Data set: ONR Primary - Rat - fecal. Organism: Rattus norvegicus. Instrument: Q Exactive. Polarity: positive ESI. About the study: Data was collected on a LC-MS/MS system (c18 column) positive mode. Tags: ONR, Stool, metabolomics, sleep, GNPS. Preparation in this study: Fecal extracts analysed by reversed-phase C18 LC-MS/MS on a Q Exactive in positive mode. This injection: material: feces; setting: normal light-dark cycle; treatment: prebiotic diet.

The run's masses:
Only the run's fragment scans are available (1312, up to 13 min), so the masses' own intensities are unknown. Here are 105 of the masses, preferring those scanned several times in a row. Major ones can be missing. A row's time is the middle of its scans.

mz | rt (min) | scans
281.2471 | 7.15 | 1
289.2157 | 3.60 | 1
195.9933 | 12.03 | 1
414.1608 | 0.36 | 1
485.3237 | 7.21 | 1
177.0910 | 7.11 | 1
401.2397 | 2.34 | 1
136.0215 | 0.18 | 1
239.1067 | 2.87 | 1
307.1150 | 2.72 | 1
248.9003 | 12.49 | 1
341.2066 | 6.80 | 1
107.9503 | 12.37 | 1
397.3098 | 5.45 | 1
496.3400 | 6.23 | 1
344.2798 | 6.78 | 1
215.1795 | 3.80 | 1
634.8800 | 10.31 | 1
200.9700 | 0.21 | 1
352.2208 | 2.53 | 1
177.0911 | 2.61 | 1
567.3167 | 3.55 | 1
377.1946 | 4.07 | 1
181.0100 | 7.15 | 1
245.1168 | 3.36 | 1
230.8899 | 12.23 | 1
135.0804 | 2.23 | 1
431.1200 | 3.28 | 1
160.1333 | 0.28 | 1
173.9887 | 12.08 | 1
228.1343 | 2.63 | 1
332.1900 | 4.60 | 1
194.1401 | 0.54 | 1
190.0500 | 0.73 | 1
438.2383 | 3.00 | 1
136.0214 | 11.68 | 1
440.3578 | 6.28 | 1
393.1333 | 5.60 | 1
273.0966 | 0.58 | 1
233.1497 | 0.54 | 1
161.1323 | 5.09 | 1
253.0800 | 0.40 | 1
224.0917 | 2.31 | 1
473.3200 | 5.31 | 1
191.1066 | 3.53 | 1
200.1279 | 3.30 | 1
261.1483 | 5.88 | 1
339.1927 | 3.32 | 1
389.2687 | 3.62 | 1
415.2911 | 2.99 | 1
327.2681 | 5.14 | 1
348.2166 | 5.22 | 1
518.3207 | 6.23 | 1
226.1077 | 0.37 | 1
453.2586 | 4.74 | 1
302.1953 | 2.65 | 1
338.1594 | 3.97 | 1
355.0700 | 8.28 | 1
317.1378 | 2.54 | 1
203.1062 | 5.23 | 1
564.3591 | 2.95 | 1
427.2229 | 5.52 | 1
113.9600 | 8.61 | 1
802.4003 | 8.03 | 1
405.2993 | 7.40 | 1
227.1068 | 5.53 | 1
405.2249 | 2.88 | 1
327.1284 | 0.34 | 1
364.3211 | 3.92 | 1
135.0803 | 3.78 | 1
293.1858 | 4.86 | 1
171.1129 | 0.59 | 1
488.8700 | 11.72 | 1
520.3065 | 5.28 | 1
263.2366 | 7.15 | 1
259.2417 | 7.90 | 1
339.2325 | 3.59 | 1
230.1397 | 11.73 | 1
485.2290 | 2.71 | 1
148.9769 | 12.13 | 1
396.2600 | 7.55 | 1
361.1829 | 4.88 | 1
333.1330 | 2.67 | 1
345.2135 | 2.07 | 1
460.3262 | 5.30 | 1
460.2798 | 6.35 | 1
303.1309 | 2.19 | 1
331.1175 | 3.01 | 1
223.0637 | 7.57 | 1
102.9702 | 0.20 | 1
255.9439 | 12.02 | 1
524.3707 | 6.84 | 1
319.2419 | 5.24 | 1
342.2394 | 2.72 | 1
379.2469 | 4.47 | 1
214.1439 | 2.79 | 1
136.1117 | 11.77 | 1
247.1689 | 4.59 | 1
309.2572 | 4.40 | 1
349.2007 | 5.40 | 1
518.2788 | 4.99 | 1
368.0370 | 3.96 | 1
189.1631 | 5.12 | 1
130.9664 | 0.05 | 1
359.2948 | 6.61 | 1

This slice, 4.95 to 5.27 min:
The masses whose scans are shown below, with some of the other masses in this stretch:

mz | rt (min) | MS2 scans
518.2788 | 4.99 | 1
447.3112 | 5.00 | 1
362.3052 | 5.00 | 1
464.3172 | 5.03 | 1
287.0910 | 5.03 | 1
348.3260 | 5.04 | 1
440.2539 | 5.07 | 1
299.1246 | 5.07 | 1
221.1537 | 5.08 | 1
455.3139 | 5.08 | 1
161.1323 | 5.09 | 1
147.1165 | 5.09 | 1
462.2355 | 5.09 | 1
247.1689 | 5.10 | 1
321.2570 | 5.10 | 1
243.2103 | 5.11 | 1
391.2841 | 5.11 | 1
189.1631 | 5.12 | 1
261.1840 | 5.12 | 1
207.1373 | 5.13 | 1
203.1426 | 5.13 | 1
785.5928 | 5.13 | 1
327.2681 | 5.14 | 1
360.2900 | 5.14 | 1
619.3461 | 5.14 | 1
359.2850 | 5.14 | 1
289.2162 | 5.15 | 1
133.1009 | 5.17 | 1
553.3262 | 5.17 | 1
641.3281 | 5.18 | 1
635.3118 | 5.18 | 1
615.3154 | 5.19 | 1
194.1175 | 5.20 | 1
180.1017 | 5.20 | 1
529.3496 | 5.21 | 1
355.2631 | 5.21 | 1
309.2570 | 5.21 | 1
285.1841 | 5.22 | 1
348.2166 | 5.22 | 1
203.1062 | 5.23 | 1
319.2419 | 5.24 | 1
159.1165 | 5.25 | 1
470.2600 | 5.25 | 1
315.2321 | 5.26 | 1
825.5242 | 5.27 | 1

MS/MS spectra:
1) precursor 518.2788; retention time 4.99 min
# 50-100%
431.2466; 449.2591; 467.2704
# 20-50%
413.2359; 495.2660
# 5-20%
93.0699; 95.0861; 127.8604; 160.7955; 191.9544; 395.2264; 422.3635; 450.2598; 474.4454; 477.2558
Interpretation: Low-mass fragments fit 95.0861 C7H11+, 93.0699 C7H9+. Ranked ion formulas (unconfirmed): C25H44NO8S+, score 0.13. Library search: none.

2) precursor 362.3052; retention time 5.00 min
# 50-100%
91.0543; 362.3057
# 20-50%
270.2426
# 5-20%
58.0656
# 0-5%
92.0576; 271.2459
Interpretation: Likely C[N+](C)(CCCCCCCCCCCCCC(=O)O)Cc1ccccc1 or a close isomer (C23H40NO2, [M]+). Likely class: Benzene and substituted derivatives.
Assigned peaks:
m/z 362.3057 precursor
m/z 270.2426 C16H32NO2+
m/z 91.0543 C7H7+
m/z 58.0656 C3H8N+

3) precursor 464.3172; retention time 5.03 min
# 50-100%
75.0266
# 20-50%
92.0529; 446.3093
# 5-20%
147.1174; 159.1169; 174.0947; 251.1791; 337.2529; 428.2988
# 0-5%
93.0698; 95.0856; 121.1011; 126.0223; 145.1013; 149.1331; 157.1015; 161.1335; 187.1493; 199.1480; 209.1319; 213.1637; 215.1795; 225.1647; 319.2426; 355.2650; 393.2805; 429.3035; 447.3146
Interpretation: Level 3: related to the [M+H]+ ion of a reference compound, CSCCNC1CCC2(C)C(C1)CC(O)C1C2CC(O)C2(C)C(C(C)CCC(=O)O)CCC12, with -H2O (-18.0106 Da). That gives C27H46NO3S+. Treat the relationship as a lead only.
Assigned peaks:
m/z 446.3093 C27H44NO2S+
m/z 428.2988 C27H42NOS+
m/z 355.2650 C24H35O2+
m/z 337.2529 C24H33O+
m/z 319.2426 C24H31+
m/z 225.1647 C17H21+
m/z 213.1637 C16H21+
m/z 209.1319 C16H17+
m/z 199.1480 C15H19+
m/z 187.1493 C14H19+
m/z 161.1335 C12H17+
m/z 159.1169 C12H15+
m/z 157.1015 C12H13+
m/z 149.1331 C11H17+
m/z 147.1174 C11H15+
m/z 145.1013 C11H13+
m/z 121.1011 C9H13+
m/z 95.0856 C7H11+
m/z 93.0698 C7H9+
m/z 92.0529 C3H10NS+
m/z 75.0266 C3H7S+

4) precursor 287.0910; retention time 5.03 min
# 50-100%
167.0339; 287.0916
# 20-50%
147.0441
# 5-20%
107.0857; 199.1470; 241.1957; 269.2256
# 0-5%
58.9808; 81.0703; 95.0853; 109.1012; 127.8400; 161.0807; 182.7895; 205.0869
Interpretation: [M+H]+ of C16H14O5; best candidate, uncertain: Sakuranetin, COc1cc(O)c2c(c1)OC(c1ccc(O)cc1)CC2=O. Likely class: Flavonoids.
Ranked candidates for C16H14O5 [M+H]+:
Sakuranetin, COc1cc(O)c2c(c1)OC(c1ccc(O)cc1)CC2=O 0.70
other 0.30
Assigned peaks:
m/z 287.0916 precursor
m/z 205.0869 C12H13O3+
m/z 167.0339 C8H7O4+
m/z 147.0441 C9H7O2+
m/z 107.0857 C8H11+
m/z 81.0703 C6H9+

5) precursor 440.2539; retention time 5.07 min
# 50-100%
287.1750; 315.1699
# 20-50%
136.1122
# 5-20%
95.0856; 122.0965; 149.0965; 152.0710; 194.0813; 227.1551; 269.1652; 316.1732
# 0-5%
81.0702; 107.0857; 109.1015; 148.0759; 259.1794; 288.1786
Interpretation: Ion formula probably C25H34N3O4+. The call may need more than this one scan.
Assigned peaks:
m/z 315.1699 C18H23N2O3+
m/z 287.1750 C17H23N2O2+
m/z 269.1652 C17H21N2O+
m/z 227.1551 C15H19N2+
m/z 194.0813 C10H12NO3+
m/z 152.0710 C8H10NO2+
m/z 149.0965 C10H13O+
m/z 136.1122 C9H14N+
m/z 122.0965 C8H12N+
m/z 95.0856 C7H11+

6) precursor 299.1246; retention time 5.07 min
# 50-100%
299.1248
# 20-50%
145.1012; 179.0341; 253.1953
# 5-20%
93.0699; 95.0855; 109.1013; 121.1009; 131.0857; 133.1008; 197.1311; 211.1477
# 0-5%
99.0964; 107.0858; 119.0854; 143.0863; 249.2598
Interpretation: Ion formula probably C16H20NaO4+. This ion alone may not settle the call.
Assigned peaks:
m/z 299.1248 precursor
m/z 179.0341 C9H7O4+
m/z 145.1012 C11H13+
m/z 143.0863 C11H11+
m/z 133.1008 C10H13+
m/z 131.0857 C10H11+
m/z 121.1009 C9H13+
m/z 119.0854 C9H11+
m/z 109.1013 C8H13+
m/z 107.0858 C8H11+
m/z 95.0855 C7H11+
m/z 93.0699 C7H9+

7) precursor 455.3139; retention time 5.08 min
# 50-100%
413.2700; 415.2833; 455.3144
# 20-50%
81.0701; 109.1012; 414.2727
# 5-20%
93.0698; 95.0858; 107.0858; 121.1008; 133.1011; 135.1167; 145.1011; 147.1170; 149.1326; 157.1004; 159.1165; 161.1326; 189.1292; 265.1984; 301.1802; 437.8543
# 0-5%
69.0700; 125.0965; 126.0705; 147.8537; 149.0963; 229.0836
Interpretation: Ion formula probably C29H43O4+. This scan alone may not settle the call.
Assigned peaks:
m/z 455.3144 precursor
m/z 415.2833 C26H39O4+
m/z 413.2700 C26H37O4+
m/z 301.1802 C19H25O3+
m/z 161.1326 C12H17+
m/z 159.1165 C12H15+
m/z 157.1004 C12H13+
m/z 149.1326 C11H17+
m/z 149.0963 C10H13O+
m/z 147.1170 C11H15+
m/z 145.1011 C11H13+
m/z 135.1167 C10H15+
m/z 133.1011 C10H13+
m/z 125.0965 C8H13O+
m/z 121.1008 C9H13+
m/z 109.1012 C8H13+
m/z 107.0858 C8H11+
m/z 95.0858 C7H11+
m/z 93.0698 C7H9+
m/z 81.0701 C6H9+
m/z 69.0700 C5H9+

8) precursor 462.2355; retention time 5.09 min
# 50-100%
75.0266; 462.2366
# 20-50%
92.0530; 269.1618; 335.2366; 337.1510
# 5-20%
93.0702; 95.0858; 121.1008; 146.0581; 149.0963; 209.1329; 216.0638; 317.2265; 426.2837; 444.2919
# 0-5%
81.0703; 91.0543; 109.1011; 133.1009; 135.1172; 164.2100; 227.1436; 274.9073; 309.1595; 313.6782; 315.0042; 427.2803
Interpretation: Low-mass fragments fit 149.0963 C10H13O+, 121.1008 C9H13+, 95.0858 C7H11+, 93.0702 C7H9+. No formula scored well. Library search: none.

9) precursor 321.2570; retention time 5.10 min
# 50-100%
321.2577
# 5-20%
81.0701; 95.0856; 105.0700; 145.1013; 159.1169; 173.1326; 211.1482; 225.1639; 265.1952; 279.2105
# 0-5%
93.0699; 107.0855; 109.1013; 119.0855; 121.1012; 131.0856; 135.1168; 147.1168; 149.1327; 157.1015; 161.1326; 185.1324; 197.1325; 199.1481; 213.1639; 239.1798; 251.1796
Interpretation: Ion formula probably C24H33+. This scan alone may not settle the call.
Ranked candidates for C24H36O2 [M+H-2H2O]+:
CC12CCC(O)CC1=CC(O)C1C2CCC2(C)C(C3=CCCC3)CCC12 0.26
CC#CC(C)(O)C1CCC2C3CC=C4CC(O)CCC4(C)C3CCC21C 0.05
CC12CCC(C3=CCCC3)CC1=CC(O)C1C2CCC2(C)C(O)CCC12 0.05
C=CCC1(O)CC2C3CC=C4CC(O)CCC4(C)C3CCC2(C)C1=CC 0.03
other 0.61
Assigned peaks:
m/z 321.2577 precursor
m/z 279.2105 C21H27+
m/z 265.1952 C20H25+
m/z 251.1796 C19H23+
m/z 239.1798 C18H23+
m/z 225.1639 C17H21+
m/z 213.1639 C16H21+
m/z 211.1482 C16H19+
m/z 199.1481 C15H19+
m/z 197.1325 C15H17+
m/z 185.1324 C14H17+
m/z 173.1326 C13H17+
m/z 161.1326 C12H17+
m/z 159.1169 C12H15+
m/z 157.1015 C12H13+
m/z 149.1327 C11H17+
m/z 147.1168 C11H15+
m/z 145.1013 C11H13+
m/z 135.1168 C10H15+
m/z 131.0856 C10H11+
m/z 121.1012 C9H13+
m/z 119.0855 C9H11+
m/z 109.1013 C8H13+
m/z 107.0855 C8H11+
m/z 105.0700 C8H9+
m/z 95.0856 C7H11+
m/z 93.0699 C7H9+
m/z 81.0701 C6H9+

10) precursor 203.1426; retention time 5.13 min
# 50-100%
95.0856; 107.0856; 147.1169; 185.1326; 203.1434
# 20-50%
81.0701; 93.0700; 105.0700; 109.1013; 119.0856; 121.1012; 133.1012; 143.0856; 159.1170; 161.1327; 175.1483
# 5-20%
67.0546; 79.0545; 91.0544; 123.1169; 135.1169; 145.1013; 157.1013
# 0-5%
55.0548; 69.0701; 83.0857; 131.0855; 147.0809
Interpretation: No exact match. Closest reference: 1-methyl-4-(6-methylhept-5-en-2-yl)-2,3-dioxabicyclo[2.2.2]oct-5-ene, CC(C)=CCCC(C)C12C=CC(C)(CC1)OO2 ([M+H-H2O]+ 219.1743), shifted by -16.0313 (-CH4). Ion formula C14H19O+. Treat the relationship as a lead only.
Assigned peaks:
m/z 203.1434 precursor
m/z 185.1326 C14H17+
m/z 175.1483 C13H19+
m/z 161.1327 C12H17+
m/z 159.1170 C12H15+
m/z 157.1013 C12H13+
m/z 147.1169 C11H15+
m/z 147.0809 C10H11O+
m/z 145.1013 C11H13+
m/z 143.0856 C11H11+
m/z 135.1169 C10H15+
m/z 133.1012 C10H13+
m/z 131.0855 C10H11+
m/z 123.1169 C9H15+
m/z 121.1012 C9H13+
m/z 119.0856 C9H11+
m/z 109.1013 C8H13+
m/z 107.0856 C8H11+
m/z 105.0700 C8H9+
m/z 95.0856 C7H11+
m/z 93.0700 C7H9+
m/z 91.0544 C7H7+
m/z 83.0857 C6H11+
m/z 81.0701 C6H9+
m/z 79.0545 C6H7+
m/z 69.0701 C5H9+
m/z 67.0546 C5H7+
m/z 55.0548 C4H7+

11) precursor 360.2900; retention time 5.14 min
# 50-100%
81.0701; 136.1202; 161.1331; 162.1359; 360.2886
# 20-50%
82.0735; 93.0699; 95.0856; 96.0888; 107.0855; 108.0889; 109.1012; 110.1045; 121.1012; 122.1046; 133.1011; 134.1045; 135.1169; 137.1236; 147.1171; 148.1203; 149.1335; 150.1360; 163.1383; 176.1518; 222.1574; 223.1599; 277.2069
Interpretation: Low-mass fragments fit 161.1331 C12H17+, 147.1171 C11H15+, 135.1169 C10H15+, 133.1011 C10H13+, 121.1012 C9H13+, 109.1012 C8H13+, 107.0855 C8H11+, 95.0856 C7H11+, 93.0699 C7H9+, 81.0701 C6H9+. No formula scored well. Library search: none.

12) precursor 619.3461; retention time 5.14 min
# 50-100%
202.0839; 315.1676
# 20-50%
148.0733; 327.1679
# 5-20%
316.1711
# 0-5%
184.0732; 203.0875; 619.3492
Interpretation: Likely Stercobilinogen, CCC1C(=O)NC(Cc2[nH]c(Cc3[nH]c(CC4NC(=O)C(C)C4CC)c(C)c3CCC(=O)O)c(CCC(=O)O)c2C)C1C (C33H48N4O6, [M+Na]+).
Ranked candidates for C33H48N4O6 [M+Na]+:
Stercobilinogen, CCC1C(=O)NC(Cc2[nH]c(Cc3[nH]c(CC4NC(=O)C(C)C4CC)c(C)c3CCC(=O)O)c(CCC(=O)O)c2C)C1C 0.77
other 0.23
Assigned peaks:
m/z 619.3492 precursor
m/z 202.0839 C10H13NNaO2+
m/z 148.0733 C7H11NNaO+

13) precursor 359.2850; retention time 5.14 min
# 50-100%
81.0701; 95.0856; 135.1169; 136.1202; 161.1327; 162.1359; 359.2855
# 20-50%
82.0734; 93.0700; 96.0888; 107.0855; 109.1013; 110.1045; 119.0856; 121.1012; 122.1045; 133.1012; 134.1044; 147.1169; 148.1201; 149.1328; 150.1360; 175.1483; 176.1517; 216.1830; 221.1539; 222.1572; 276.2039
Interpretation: Low-mass fragments fit 149.1328 C11H17+, 147.1169 C11H15+, 135.1169 C10H15+, 133.1012 C10H13+, 121.1012 C9H13+, 119.0856 C9H11+, 109.1013 C8H13+, 107.0855 C8H11+, 95.0856 C7H11+, 93.0700 C7H9+, 81.0701 C6H9+. No formula scored well. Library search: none.

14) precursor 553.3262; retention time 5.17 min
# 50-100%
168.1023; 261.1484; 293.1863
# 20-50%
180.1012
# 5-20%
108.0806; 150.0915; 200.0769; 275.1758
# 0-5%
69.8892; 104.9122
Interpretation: Low-mass fragments fit 150.0915 C9H12NO+, 108.0806 C7H10N+. No formula scored well. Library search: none.

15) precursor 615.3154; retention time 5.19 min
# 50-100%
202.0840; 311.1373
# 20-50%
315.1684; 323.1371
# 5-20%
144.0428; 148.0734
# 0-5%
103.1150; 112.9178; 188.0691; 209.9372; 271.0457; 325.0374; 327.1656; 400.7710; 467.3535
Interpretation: Likely formula C33H44N4O6 ([M+Na]+, ion C33H44N4NaO6+). Likely class: Tetrapyrroles and derivatives.
Ranked candidates for C33H44N4O6 [M+Na]+:
C=CC1=C(C)C(Cc2[nH]c(CC3=C(CCC(=O)O)C(C)C(=CC4NC(=O)C(C)C4CC)N3)c(CCC(=O)O)c2C)NC1=O 0.14
other 0.86
Assigned peaks:
m/z 323.1371 C17H20N2NaO3+
m/z 315.1684 C16H24N2NaO3+
m/z 311.1373 C16H20N2NaO3+
m/z 202.0840 C10H13NNaO2+
m/z 188.0691 C9H11NNaO2+
m/z 148.0734 C7H11NNaO+
m/z 144.0428 C7H7NNaO+

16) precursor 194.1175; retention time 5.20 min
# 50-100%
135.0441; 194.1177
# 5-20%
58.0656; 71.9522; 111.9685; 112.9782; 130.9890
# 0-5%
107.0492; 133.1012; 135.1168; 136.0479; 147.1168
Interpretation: Likely formula C11H16NO2 ([M]+, ion C11H16NO2+).
Ranked candidates for C11H16NO2 [M]+:
(4-carboxyphenyl)methyl-trimethylazanium, C[N+](C)(C)Cc1ccc(C(=O)O)cc1 0.48
(3-carboxyphenyl)methyl-trimethylazanium, C[N+](C)(C)Cc1cccc(C(=O)O)c1 0.03
other 0.49
Assigned peaks:
m/z 194.1177 precursor
m/z 135.1168 C10H15+
m/z 135.0441 C8H7O2+
m/z 107.0492 C7H7O+
m/z 58.0656 C3H8N+

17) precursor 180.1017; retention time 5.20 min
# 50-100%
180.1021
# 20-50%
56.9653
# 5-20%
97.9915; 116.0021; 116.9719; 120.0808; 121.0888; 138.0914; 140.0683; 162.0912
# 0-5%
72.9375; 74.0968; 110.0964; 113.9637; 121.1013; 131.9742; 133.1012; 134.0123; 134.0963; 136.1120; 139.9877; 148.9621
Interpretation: Ion formula C10H14NO2+; adduct and structure open.

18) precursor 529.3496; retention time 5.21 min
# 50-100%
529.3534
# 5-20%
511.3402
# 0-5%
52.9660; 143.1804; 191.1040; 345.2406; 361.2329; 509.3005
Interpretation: Likely formula C30H50O6 ([M+Na]+, ion C30H50NaO6+). Likely class: Prenol lipids.
Assigned peaks:
m/z 529.3534 precursor
m/z 511.3402 C30H48NaO5+
m/z 345.2406 C20H34NaO3+
m/z 191.1040 C10H16NaO2+
m/z 143.1804 C10H23+

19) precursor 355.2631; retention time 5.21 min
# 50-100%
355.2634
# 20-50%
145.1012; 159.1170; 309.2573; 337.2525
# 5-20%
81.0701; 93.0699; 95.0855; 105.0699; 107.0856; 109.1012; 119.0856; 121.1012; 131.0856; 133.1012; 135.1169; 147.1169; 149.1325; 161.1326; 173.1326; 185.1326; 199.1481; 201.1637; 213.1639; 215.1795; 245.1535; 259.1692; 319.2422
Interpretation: C24H38O4, seen as [M+H-2H2O]+. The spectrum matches 12-Ketolithocholic acid, CC(CCC(=O)O)C1CCC2C3CCC4CC(O)CCC4(C)C3CC(=O)C12C (MSI level 2). No standard was run, so an isomer is possible. Compound class: Lipids and lipid-like molecules > Steroids and steroid derivatives.
Assigned peaks:
m/z 355.2634 precursor
m/z 337.2525 C24H33O+
m/z 319.2422 C24H31+
m/z 309.2573 C23H33+
m/z 259.1692 C17H23O2+
m/z 245.1535 C16H21O2+
m/z 215.1795 C16H23+
m/z 213.1639 C16H21+
m/z 201.1637 C15H21+
m/z 199.1481 C15H19+
m/z 185.1326 C14H17+
m/z 173.1326 C13H17+
m/z 161.1326 C12H17+
m/z 159.1170 C12H15+
m/z 149.1325 C11H17+
m/z 147.1169 C11H15+
m/z 145.1012 C11H13+
m/z 135.1169 C10H15+
m/z 133.1012 C10H13+
m/z 131.0856 C10H11+
m/z 121.1012 C9H13+
m/z 119.0856 C9H11+
m/z 109.1012 C8H13+
m/z 107.0856 C8H11+
m/z 105.0699 C8H9+
m/z 95.0855 C7H11+

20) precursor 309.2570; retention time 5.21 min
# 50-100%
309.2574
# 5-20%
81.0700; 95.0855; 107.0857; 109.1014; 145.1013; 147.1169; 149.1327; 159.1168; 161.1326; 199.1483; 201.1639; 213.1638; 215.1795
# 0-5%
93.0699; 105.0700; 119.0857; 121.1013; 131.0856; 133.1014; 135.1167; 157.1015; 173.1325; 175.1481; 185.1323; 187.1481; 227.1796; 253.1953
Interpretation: Ion formula probably C23H33+. This scan alone may not settle the call.
Assigned peaks:
m/z 309.2574 precursor
m/z 253.1953 C19H25+
m/z 227.1796 C17H23+
m/z 215.1795 C16H23+
m/z 213.1638 C16H21+
m/z 201.1639 C15H21+
m/z 199.1483 C15H19+
m/z 187.1481 C14H19+
m/z 185.1323 C14H17+
m/z 175.1481 C13H19+
m/z 173.1325 C13H17+
m/z 161.1326 C12H17+
m/z 159.1168 C12H15+
m/z 157.1015 C12H13+
m/z 149.1327 C11H17+
m/z 147.1169 C11H15+
m/z 145.1013 C11H13+
m/z 135.1167 C10H15+
m/z 133.1014 C10H13+
m/z 131.0856 C10H11+
m/z 121.1013 C9H13+
m/z 119.0857 C9H11+
m/z 109.1014 C8H13+
m/z 107.0857 C8H11+
m/z 105.0700 C8H9+
m/z 95.0855 C7H11+
m/z 93.0699 C7H9+
m/z 81.0700 C6H9+

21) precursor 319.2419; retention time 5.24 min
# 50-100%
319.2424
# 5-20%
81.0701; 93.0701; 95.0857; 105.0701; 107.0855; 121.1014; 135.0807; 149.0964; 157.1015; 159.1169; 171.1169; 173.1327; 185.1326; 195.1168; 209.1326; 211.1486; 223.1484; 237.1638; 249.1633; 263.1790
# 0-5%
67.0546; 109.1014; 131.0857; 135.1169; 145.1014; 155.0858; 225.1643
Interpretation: Ion formula probably C24H31+.
Assigned peaks:
m/z 319.2424 precursor
m/z 263.1790 C20H23+
m/z 249.1633 C19H21+
m/z 237.1638 C18H21+
m/z 225.1643 C17H21+
m/z 223.1484 C17H19+
m/z 211.1486 C16H19+
m/z 209.1326 C16H17+
m/z 195.1168 C15H15+
m/z 185.1326 C14H17+
m/z 173.1327 C13H17+
m/z 171.1169 C13H15+
m/z 159.1169 C12H15+
m/z 157.1015 C12H13+
m/z 155.0858 C12H11+
m/z 145.1014 C11H13+
m/z 135.1169 C10H15+
m/z 131.0857 C10H11+
m/z 121.1014 C9H13+
m/z 109.1014 C8H13+
m/z 107.0855 C8H11+
m/z 105.0701 C8H9+
m/z 95.0857 C7H11+
m/z 93.0701 C7H9+
m/z 81.0701 C6H9+
m/z 67.0546 C5H7+

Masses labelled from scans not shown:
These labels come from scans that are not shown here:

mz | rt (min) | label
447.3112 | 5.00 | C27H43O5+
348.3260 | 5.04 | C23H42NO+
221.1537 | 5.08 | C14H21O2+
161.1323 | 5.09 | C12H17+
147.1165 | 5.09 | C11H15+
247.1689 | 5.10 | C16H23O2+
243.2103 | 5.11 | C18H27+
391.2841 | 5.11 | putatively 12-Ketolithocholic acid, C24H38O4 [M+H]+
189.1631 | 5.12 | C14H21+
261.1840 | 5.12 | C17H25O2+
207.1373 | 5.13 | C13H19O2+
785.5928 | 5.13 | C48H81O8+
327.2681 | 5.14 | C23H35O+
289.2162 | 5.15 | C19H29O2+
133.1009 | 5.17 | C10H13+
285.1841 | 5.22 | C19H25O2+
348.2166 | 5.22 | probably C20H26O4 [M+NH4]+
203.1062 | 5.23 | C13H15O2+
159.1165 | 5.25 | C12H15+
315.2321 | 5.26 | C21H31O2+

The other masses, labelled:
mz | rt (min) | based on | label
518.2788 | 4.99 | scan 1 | no label
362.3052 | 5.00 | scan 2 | likely C[N+](C)(CCCCCCCCCCCCCC(=O)O)Cc1ccccc1 or an isomer, C23H40NO2 [M]+
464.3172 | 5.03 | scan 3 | C27H46NO3S+
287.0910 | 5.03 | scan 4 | tentatively Sakuranetin, C16H14O5 [M+H]+
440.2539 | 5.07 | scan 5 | tentatively C25H34N3O4+
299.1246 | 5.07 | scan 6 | tentatively C16H20NaO4+
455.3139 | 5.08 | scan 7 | tentatively C29H43O4+
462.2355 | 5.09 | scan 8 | no label
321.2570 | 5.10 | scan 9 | tentatively C24H33+
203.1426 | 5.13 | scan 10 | C14H19O+
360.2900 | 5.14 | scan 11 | no label
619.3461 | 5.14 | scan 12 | likely Stercobilinogen, C33H48N4O6 [M+Na]+
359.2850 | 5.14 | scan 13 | no label
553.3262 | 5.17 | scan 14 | no label
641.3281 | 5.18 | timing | probably [M+2Na-H]+ of the molecule that gives 619.3461 (likely Stercobilinogen)
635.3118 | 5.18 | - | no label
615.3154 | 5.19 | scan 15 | probably C33H44N4O6 [M+Na]+
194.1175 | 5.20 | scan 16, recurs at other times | probably C11H16NO2 [M]+ (perhaps background, or a peak's tail)
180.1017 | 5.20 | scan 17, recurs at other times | probably C10H14NO2+ (perhaps background, or a peak's tail)
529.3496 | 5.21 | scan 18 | probably C30H50O6 [M+Na]+
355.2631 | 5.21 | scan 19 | putatively 12-Ketolithocholic acid, C24H38O4 [M+H-2H2O]+
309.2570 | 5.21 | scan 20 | tentatively C23H33+
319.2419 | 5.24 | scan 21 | tentatively C24H31+
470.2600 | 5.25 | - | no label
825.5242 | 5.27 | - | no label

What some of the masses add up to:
- At 5.14 min, 2 masses probably come from one molecule, likely Stercobilinogen (C33H48N4O6): 619.3461 [M+Na]+ and 641.3281 [M+2Na-H]+.